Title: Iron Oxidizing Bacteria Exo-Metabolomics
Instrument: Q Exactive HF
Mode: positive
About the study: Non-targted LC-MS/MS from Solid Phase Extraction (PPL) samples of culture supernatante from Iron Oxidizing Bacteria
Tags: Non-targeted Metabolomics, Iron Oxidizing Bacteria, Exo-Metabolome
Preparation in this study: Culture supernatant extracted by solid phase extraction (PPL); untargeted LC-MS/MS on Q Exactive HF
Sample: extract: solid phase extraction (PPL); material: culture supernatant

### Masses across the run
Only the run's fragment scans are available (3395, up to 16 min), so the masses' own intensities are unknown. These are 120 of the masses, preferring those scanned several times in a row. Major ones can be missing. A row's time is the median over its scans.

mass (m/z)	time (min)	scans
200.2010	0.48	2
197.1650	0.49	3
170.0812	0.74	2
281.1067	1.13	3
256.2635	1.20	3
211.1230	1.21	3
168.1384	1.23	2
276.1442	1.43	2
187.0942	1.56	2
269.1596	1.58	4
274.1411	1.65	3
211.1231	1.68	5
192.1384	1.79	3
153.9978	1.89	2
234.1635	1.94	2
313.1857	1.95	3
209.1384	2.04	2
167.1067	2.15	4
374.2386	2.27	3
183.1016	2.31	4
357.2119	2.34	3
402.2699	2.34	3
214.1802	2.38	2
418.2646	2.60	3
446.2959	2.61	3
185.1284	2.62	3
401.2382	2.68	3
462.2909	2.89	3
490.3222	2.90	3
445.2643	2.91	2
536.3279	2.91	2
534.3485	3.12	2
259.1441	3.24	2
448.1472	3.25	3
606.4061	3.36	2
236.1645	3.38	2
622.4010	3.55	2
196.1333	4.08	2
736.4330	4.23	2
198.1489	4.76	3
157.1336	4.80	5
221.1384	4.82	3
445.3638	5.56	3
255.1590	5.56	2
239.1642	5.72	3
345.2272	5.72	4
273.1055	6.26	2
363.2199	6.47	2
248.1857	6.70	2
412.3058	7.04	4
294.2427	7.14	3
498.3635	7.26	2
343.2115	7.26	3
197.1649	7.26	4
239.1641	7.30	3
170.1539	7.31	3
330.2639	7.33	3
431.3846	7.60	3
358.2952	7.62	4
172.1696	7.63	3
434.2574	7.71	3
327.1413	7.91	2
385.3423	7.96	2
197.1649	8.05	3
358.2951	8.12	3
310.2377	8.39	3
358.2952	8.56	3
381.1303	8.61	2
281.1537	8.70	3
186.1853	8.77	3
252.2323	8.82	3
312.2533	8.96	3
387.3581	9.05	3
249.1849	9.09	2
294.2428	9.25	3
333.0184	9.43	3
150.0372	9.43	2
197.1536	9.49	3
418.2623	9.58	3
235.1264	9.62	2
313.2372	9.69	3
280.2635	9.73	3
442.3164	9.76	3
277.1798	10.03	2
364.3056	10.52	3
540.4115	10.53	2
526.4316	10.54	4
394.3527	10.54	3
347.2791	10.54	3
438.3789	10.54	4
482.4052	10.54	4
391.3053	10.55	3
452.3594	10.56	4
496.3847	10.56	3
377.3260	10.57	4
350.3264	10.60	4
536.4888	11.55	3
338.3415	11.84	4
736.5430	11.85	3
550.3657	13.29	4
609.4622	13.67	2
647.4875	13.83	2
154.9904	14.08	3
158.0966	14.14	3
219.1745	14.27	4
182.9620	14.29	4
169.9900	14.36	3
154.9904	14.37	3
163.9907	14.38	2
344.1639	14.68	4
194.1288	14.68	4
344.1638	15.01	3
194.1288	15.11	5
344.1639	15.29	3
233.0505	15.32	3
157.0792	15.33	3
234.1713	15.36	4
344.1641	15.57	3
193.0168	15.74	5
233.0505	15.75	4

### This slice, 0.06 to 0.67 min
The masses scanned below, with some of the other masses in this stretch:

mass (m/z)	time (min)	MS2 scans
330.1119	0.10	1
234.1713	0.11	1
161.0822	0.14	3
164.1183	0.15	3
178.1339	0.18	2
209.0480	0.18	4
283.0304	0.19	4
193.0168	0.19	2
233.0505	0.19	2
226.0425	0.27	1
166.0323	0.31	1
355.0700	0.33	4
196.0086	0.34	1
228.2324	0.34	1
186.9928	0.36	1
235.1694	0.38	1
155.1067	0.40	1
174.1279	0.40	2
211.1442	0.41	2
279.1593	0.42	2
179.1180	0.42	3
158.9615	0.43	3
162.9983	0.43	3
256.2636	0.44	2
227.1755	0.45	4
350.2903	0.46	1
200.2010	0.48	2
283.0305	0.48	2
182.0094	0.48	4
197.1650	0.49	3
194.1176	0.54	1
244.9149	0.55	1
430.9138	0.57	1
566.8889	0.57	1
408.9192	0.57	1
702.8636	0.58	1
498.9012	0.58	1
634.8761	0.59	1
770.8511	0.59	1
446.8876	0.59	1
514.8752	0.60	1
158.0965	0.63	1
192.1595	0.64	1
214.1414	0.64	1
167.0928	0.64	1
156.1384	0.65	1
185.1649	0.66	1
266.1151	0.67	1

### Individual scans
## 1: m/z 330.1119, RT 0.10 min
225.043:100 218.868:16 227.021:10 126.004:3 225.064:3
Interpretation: Reads as siloxane background ion. (p = 0.95)

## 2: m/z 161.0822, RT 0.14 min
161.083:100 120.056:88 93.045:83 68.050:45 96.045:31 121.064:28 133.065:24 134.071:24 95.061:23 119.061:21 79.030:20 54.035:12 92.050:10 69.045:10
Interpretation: The ion is C8H9N4+. (p = 1.00).
Fragment ions:
- m/z 54.035 C3H4N+
- m/z 68.050 C4H6N+ (loss of C4H3N3)
- m/z 69.045 C3H5N2+ (loss of C5H4N2)
- m/z 79.030 C4H3N2+ (loss of C4H6N2)
- m/z 92.050 C6H6N+ (loss of C2H3N3)
- m/z 93.045 C5H5N2+ (loss of C3H4N2)
- m/z 95.061 C5H7N2+ (loss of C3H2N2)
- m/z 119.061 C7H7N2+ (loss of CH2N2)
- m/z 120.056 C6H6N3+ (loss of C2H3N)
- m/z 121.064 C6H7N3+•
- m/z 133.065 C7H7N3+•
- m/z 134.071 C7H8N3+ (loss of HCN)
- m/z 161.083 precursor

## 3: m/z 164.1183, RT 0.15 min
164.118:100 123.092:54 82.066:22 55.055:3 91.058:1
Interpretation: The ion is C9H14N3+. (p = 1.00).
Fragment ions:
- m/z 55.055 C4H7+
- m/z 82.066 C5H8N+ (loss of C4H6N2)
- m/z 123.092 C7H11N2+ (loss of C2H3N)
- m/z 164.118 precursor

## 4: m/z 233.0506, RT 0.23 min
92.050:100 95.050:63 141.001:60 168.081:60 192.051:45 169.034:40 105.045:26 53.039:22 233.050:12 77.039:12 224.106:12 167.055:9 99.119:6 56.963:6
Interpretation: Precursor loses CH2O2 + H2O to 169.034. Fragments with one fitting formula: 105.045 C6H5N2+, 92.050 C6H6N+.

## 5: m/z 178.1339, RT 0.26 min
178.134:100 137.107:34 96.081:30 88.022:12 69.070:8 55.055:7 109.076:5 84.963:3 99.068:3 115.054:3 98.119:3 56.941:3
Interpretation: The ion is C10H16N3+. (p = 0.99).
Fragment ions:
- m/z 55.055 C4H7+
- m/z 69.070 C5H9+
- m/z 96.081 C6H10N+ (loss of C4H6N2)
- m/z 109.076 C6H9N2+ (loss of C4H7N)
- m/z 137.107 C8H13N2+ (loss of C2H3N)
- m/z 178.134 precursor

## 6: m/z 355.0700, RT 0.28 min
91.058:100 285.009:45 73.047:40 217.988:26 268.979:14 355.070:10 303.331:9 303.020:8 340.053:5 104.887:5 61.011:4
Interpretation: Reads as siloxane background ion. (p = 0.95)

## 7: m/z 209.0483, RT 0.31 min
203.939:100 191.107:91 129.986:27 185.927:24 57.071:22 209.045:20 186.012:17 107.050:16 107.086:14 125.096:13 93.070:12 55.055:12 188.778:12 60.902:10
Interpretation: Reads as metal adduct ion. A better scan would help confirm this. (p = 0.95)

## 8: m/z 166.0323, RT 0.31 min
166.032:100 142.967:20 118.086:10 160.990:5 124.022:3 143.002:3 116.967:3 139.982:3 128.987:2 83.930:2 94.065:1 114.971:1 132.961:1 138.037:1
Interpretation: Precursor loses C2H2O to 124.022. Fragments with one fitting formula: 94.065 C6H8N+.

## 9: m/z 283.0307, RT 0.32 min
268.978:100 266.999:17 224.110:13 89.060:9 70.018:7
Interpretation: Reads as inorganic or metal-containing ion. A better scan would help confirm this. (p = 0.78)

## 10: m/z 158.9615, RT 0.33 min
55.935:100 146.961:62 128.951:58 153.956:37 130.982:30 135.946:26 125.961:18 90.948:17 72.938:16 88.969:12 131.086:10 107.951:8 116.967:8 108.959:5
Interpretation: Reads as salt cluster ion. (p = 0.80)

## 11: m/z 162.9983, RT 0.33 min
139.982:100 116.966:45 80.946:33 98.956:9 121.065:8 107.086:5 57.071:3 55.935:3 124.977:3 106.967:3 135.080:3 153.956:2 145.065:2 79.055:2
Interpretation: Reads as inorganic or metal-containing ion. (p = 0.80)

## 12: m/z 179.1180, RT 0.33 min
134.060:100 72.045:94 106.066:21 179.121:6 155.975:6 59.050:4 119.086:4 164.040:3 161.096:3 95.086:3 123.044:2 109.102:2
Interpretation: The ion is C10H15N2O+. (p = 0.99). Likely class: Benzene and substituted derivatives.
Fragment ions:
- m/z 72.045 C3H6NO+
- m/z 106.066 C7H8N+ (loss of C3H7NO)
- m/z 134.060 C8H8NO+ (loss of C2H7N)
- m/z 179.121 precursor

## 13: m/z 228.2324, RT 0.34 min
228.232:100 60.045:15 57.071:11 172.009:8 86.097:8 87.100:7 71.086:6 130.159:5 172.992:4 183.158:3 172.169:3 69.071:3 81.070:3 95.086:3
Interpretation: The ion is C14H30NO+. (p = 0.98).
Chance of each structure for C14H29NO [M+H]+:
- Tetradecanamide, CCCCCCCCCCCCCC(N)=O, p=0.16
- not listed, p=0.84
Fragment ions:
- m/z 57.071 C4H9+
- m/z 60.045 C2H6NO+
- m/z 69.071 C5H9+
- m/z 71.086 C5H11+
- m/z 81.070 C6H9+
- m/z 86.097 C5H12N+
- m/z 95.086 C7H11+
- m/z 130.159 C8H20N+ (loss of C6H10O)
- m/z 172.169 C10H22NO+ (loss of C4H8)
- m/z 228.232 precursor

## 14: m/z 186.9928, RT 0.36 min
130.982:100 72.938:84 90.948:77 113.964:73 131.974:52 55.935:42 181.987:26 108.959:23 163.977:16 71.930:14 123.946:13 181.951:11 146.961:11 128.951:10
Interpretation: Reads as inorganic or metal-containing ion. (p = 0.80)

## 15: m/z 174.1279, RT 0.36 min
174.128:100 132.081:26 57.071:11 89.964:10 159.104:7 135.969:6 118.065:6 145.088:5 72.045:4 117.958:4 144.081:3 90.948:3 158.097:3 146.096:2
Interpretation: Tentatively 2,2,4-Trimethyl-1,2-dihydroquinoline, CC1=CC(C)(C)Nc2ccccc21 (C12H15N, [M+H]+). (p = 0.65).
Chance of each structure for C12H15N [M+H]+:
- 2,2,4-Trimethyl-1,2-dihydroquinoline, CC1=CC(C)(C)Nc2ccccc21, p=0.65
- 3-tert-butyl-1H-indole, CC(C)(C)c1c[nH]c2ccccc12, p=0.06
- 2-tert-butyl-3H-indole, CC(C)(C)C1=Nc2ccccc2C1, p=0.04
- not listed, p=0.25
Fragment ions:
- m/z 57.071 C4H9+
- m/z 118.065 C8H8N+ (loss of C4H8)
- m/z 132.081 C9H10N+ (loss of C3H6)
- m/z 144.081 C10H10N+ (loss of C2H6)
- m/z 145.088 C10H11N+•
- m/z 146.096 C10H12N+ (loss of C2H4)
- m/z 158.097 C11H12N+ (loss of CH4)
- m/z 159.104 C11H13N+•
- m/z 174.128 precursor

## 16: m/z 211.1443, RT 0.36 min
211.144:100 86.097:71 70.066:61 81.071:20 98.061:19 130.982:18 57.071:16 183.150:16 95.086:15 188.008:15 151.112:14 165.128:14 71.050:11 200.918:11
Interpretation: Ion C11H19N2O2+, likely [M+H]+ of C11H18N2O2; structure open. (p = 1.00). Likely class: Carboxylic acids and derivatives.
Chance of each structure for C11H18N2O2 [M+H]+:
- Cyclo(proline-leucine), CC(C)CC1NC(=O)C2CCCN2C1=O, p=0.45
- not listed, p=0.55
Fragment ions:
- m/z 57.071 C4H9+
- m/z 70.066 C4H8N+
- m/z 71.050 C4H7O+
- m/z 81.071 C6H9+
- m/z 86.097 C5H12N+
- m/z 95.086 C7H11+
- m/z 98.061 C5H8NO+
- m/z 151.112 C10H15O+ (loss of CH4N2O)
- m/z 183.150 C10H19N2O+ (loss of CO)
- m/z 211.144 precursor

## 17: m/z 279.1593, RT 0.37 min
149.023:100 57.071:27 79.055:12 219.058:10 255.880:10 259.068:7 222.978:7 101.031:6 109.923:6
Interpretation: Ion C16H23O4+, likely [M+H]+ of C16H22O4; structure open. (p = 0.96). Likely class: Benzene and substituted derivatives.
Fragment ions:
- m/z 57.071 C4H9+
- m/z 79.055 C6H7+
- m/z 149.023 C8H5O3+

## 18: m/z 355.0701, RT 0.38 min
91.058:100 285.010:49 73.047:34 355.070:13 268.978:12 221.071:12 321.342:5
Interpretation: Reads as siloxane background ion. (p = 0.95)

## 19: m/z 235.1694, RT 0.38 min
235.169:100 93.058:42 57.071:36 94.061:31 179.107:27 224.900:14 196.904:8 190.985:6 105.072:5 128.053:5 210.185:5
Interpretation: Tentative composition C15H23O2+.

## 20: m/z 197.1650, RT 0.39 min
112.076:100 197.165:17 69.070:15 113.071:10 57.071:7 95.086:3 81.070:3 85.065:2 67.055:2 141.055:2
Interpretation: Ion C11H21N2O+, likely [M+H]+ of C11H20N2O; structure open. (p = 0.70).
Chance of each structure for C11H20N2O [M+H]+:
- di(piperidin-1-yl)methanone, O=C(N1CCCCC1)N1CCCCC1, p=0.21
- not listed, p=0.79
Fragment ions:
- m/z 57.071 C4H9+
- m/z 69.070 C5H9+
- m/z 112.076 C6H10NO+ (loss of C5H11N)
- m/z 113.071 C5H9N2O+ (loss of C6H12)
- m/z 197.165 precursor

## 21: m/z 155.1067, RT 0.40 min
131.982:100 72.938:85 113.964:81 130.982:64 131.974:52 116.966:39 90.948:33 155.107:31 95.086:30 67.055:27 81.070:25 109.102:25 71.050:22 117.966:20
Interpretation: Tentative composition C9H15O2+. The call may need more than this one scan. Much of the strong signal is not assigned to this ion.

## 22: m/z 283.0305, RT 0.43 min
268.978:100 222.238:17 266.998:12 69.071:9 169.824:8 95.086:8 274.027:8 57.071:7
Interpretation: Reads as inorganic or metal-containing ion. A better scan would help confirm this. (p = 0.78)

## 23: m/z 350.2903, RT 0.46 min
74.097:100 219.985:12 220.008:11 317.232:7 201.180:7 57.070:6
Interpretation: Fragments with one fitting formula: 74.097 C4H12N+, 57.070 C4H9+. Formula candidates: C18H40NO5+, score 0.57.

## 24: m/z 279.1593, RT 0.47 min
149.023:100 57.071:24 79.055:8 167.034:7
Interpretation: [M+H]+ of C16H22O4; a weak lead is Dibutyl phthalate, CCCCOC(=O)c1ccccc1C(=O)OCCCC or something close to it. (p = 0.52). Likely class: Benzene and substituted derivatives.
Fragment ions:
- m/z 57.071 C4H9+
- m/z 79.055 C6H7+
- m/z 149.023 C8H5O3+
- m/z 167.034 C8H7O4+

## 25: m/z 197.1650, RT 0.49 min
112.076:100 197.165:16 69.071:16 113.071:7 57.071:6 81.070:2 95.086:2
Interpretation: Ion C11H21N2O+, likely [M+H]+ of C11H20N2O; structure open. (p = 0.70).
Chance of each structure for C11H20N2O [M+H]+:
- di(piperidin-1-yl)methanone, O=C(N1CCCCC1)N1CCCCC1, p=0.21
- not listed, p=0.79
Fragment ions:
- m/z 57.071 C4H9+
- m/z 69.071 C5H9+
- m/z 112.076 C6H10NO+ (loss of C5H11N)
- m/z 113.071 C5H9N2O+ (loss of C6H12)
- m/z 197.165 precursor

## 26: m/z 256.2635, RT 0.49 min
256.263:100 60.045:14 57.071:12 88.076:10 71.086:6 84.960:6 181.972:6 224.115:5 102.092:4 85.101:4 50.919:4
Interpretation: Ion C16H34NO+, likely [M+H]+ of C16H33NO; structure open. A better scan would help confirm this. (p = 0.79).
Chance of each structure for C16H35NO2 [M+H-H2O]+:
- Lauryldiethanolamine, CCCCCCCCCCCCN(CCO)CCO, p=0.15
- not listed, p=0.85
Fragment ions:
- m/z 57.071 C4H9+
- m/z 60.045 C2H6NO+
- m/z 71.086 C5H11+
- m/z 85.101 C6H13+
- m/z 88.076 C4H10NO+
- m/z 102.092 C5H12NO+
- m/z 256.263 precursor

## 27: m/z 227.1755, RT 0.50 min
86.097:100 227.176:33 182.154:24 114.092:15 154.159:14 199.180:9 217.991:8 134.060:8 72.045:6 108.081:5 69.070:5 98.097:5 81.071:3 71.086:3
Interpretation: [M+H]+ of C12H22N2O2; a weak lead is Cyclo(L-leucyl-leucyl), CC(C)CC1NC(=O)C(CC(C)C)NC1=O or something close to it. (p = 0.52).
Chance of each structure for C12H22N2O2 [M+H]+:
- Cyclo(L-leucyl-leucyl), CC(C)CC1NC(=O)C(CC(C)C)NC1=O, p=0.37
- Cyclo-(Leu-Ile), CCC(C)C1N=C(O)C(CC(C)C)N=C1O, p=0.04
- not listed, p=0.59
Fragment ions:
- m/z 69.070 C5H9+
- m/z 72.045 C3H6NO+
- m/z 86.097 C5H12N+
- m/z 98.097 C6H12N+
- m/z 108.081 C7H10N+
- m/z 114.092 C6H12NO+
- m/z 154.159 C10H20N+ (loss of C2H3NO2)
- m/z 182.154 C11H20NO+ (loss of CH3NO)
- m/z 199.180 C11H23N2O+ (loss of CO)
- m/z 227.176 precursor

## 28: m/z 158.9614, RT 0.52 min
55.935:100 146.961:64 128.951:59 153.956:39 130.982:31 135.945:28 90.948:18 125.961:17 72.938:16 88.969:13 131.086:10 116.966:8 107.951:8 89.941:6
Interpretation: Reads as salt cluster ion. (p = 0.80)

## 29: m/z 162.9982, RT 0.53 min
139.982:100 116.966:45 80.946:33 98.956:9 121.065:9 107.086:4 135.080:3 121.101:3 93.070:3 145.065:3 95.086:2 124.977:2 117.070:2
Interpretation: Reads as inorganic or metal-containing ion. (p = 0.80)

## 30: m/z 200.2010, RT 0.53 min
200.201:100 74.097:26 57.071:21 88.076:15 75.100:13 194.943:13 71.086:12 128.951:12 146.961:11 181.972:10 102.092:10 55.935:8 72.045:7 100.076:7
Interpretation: Ion C12H26NO+, likely [M+H]+ of C12H25NO; structure open. (p = 0.88).
Fragment ions:
- m/z 57.071 C4H9+
- m/z 71.086 C5H11+
- m/z 72.045 C3H6NO+
- m/z 74.097 C4H12N+
- m/z 88.076 C4H10NO+
- m/z 100.076 C5H10NO+
- m/z 102.092 C5H12NO+ (loss of C7H14)
- m/z 200.201 precursor

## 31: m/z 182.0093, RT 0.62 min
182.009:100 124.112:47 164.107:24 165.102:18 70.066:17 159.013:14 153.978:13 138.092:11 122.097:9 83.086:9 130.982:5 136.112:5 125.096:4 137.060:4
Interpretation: Precursor loses C2H4 to 153.978.

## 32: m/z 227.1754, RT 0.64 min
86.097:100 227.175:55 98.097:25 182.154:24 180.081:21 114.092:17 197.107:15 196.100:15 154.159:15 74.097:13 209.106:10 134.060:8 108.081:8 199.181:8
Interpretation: The ion is C12H23N2O2+. (p = 0.99). Likely class: Carboxylic acids and derivatives.
Chance of each structure:
- Leucylleucine, CC(C)CC(N)C(=O)NC(CC(C)C)C(=O)O as [M+H-H2O]+, p=0.09
- Cyclo-(Leu-Ile), CCC(C)C1N=C(O)C(CC(C)C)N=C1O as [M+H]+, p=0.06
- Cyclo(L-leucyl-leucyl), CC(C)CC1NC(=O)C(CC(C)C)NC1=O as [M+H]+, p=0.04
- not listed, p=0.81
Fragment ions:
- m/z 74.097 C4H12N+
- m/z 86.097 C5H12N+
- m/z 98.097 C6H12N+
- m/z 108.081 C7H10N+
- m/z 114.092 C6H12NO+
- m/z 154.159 C10H20N+ (loss of C2H3NO2)
- m/z 182.154 C11H20NO+ (loss of CH3NO)
- m/z 199.181 C11H23N2O+ (loss of CO)
- m/z 227.175 precursor

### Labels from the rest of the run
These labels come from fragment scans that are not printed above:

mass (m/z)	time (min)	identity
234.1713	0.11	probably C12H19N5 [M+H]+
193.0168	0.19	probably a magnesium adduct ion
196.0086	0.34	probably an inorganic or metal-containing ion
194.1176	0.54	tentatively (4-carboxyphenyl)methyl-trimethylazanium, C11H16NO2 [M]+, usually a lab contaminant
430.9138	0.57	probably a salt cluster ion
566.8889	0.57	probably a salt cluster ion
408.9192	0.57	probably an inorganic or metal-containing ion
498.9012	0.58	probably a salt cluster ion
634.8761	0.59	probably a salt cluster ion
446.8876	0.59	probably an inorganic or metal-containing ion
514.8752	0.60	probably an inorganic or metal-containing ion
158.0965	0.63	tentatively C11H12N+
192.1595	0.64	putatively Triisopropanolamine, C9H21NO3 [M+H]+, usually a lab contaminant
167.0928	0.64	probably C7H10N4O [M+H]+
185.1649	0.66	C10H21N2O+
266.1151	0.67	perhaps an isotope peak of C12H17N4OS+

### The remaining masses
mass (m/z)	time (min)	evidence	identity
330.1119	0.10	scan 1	probably a siloxane background ion
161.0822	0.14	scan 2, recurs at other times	C8H9N4+ (perhaps background, or a peak's tail)
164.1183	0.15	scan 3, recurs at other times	C9H14N3+ (perhaps background, or a peak's tail)
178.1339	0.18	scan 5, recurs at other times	C10H16N3+ (perhaps background, or a peak's tail)
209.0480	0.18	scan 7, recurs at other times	probably a metal adduct ion (perhaps background, or a peak's tail)
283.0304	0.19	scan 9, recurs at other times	probably an inorganic or metal-containing ion (perhaps background, or a peak's tail)
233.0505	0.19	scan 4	unassigned
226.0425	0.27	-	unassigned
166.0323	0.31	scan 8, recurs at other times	unassigned (perhaps background, or a peak's tail)
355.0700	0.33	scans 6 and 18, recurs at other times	probably a siloxane background ion (perhaps background, or a peak's tail)
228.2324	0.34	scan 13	C14H30NO+
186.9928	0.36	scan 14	probably an inorganic or metal-containing ion
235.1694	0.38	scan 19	tentatively C15H23O2+
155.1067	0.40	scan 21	tentatively C9H15O2+ (the spectrum may be mixed)
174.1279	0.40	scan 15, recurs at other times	tentatively 2,2,4-Trimethyl-1,2-dihydroquinoline, C12H15N [M+H]+, usually a lab contaminant (perhaps background, or a peak's tail)
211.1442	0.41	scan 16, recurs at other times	probably C11H18N2O2 [M+H]+ (perhaps background, or a peak's tail)
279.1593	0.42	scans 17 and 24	tentatively Dibutyl phthalate or an isomer, C16H22O4 [M+H]+, usually a lab contaminant
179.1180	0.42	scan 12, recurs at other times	C10H15N2O+ (perhaps background, or a peak's tail)
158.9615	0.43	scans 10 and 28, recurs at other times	probably a salt cluster ion (perhaps background, or a peak's tail)
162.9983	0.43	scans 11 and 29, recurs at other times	probably an inorganic or metal-containing ion (perhaps background, or a peak's tail)
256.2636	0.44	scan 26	probably C16H33NO [M+H]+
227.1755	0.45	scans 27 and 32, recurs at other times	tentatively Cyclo(L-leucyl-leucyl) or an isomer, C12H22N2O2 [M+H]+ (perhaps background, or a peak's tail)
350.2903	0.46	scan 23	unassigned
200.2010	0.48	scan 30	probably C12H25NO [M+H]+
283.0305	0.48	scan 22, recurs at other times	probably an inorganic or metal-containing ion (perhaps background, or a peak's tail)
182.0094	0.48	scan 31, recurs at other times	unassigned (perhaps background, or a peak's tail)
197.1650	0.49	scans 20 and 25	probably C11H20N2O [M+H]+
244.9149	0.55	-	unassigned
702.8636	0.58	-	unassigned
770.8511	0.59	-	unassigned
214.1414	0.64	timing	probably [M+Na]+ of the molecule that gives 192.1595 (putatively Triisopropanolamine), usually a lab contaminant
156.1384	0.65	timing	probably [M+H-2H2O]+ of the molecule that gives 192.1595 (putatively Triisopropanolamine), usually a lab contaminant

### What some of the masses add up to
- At 0.64 min, 3 masses probably come from one molecule, putatively Triisopropanolamine (C9H21NO3), usually a lab contaminant: 192.1595 [M+H]+, 214.1414 [M+Na]+ and 156.1384 [M+H-2H2O]+.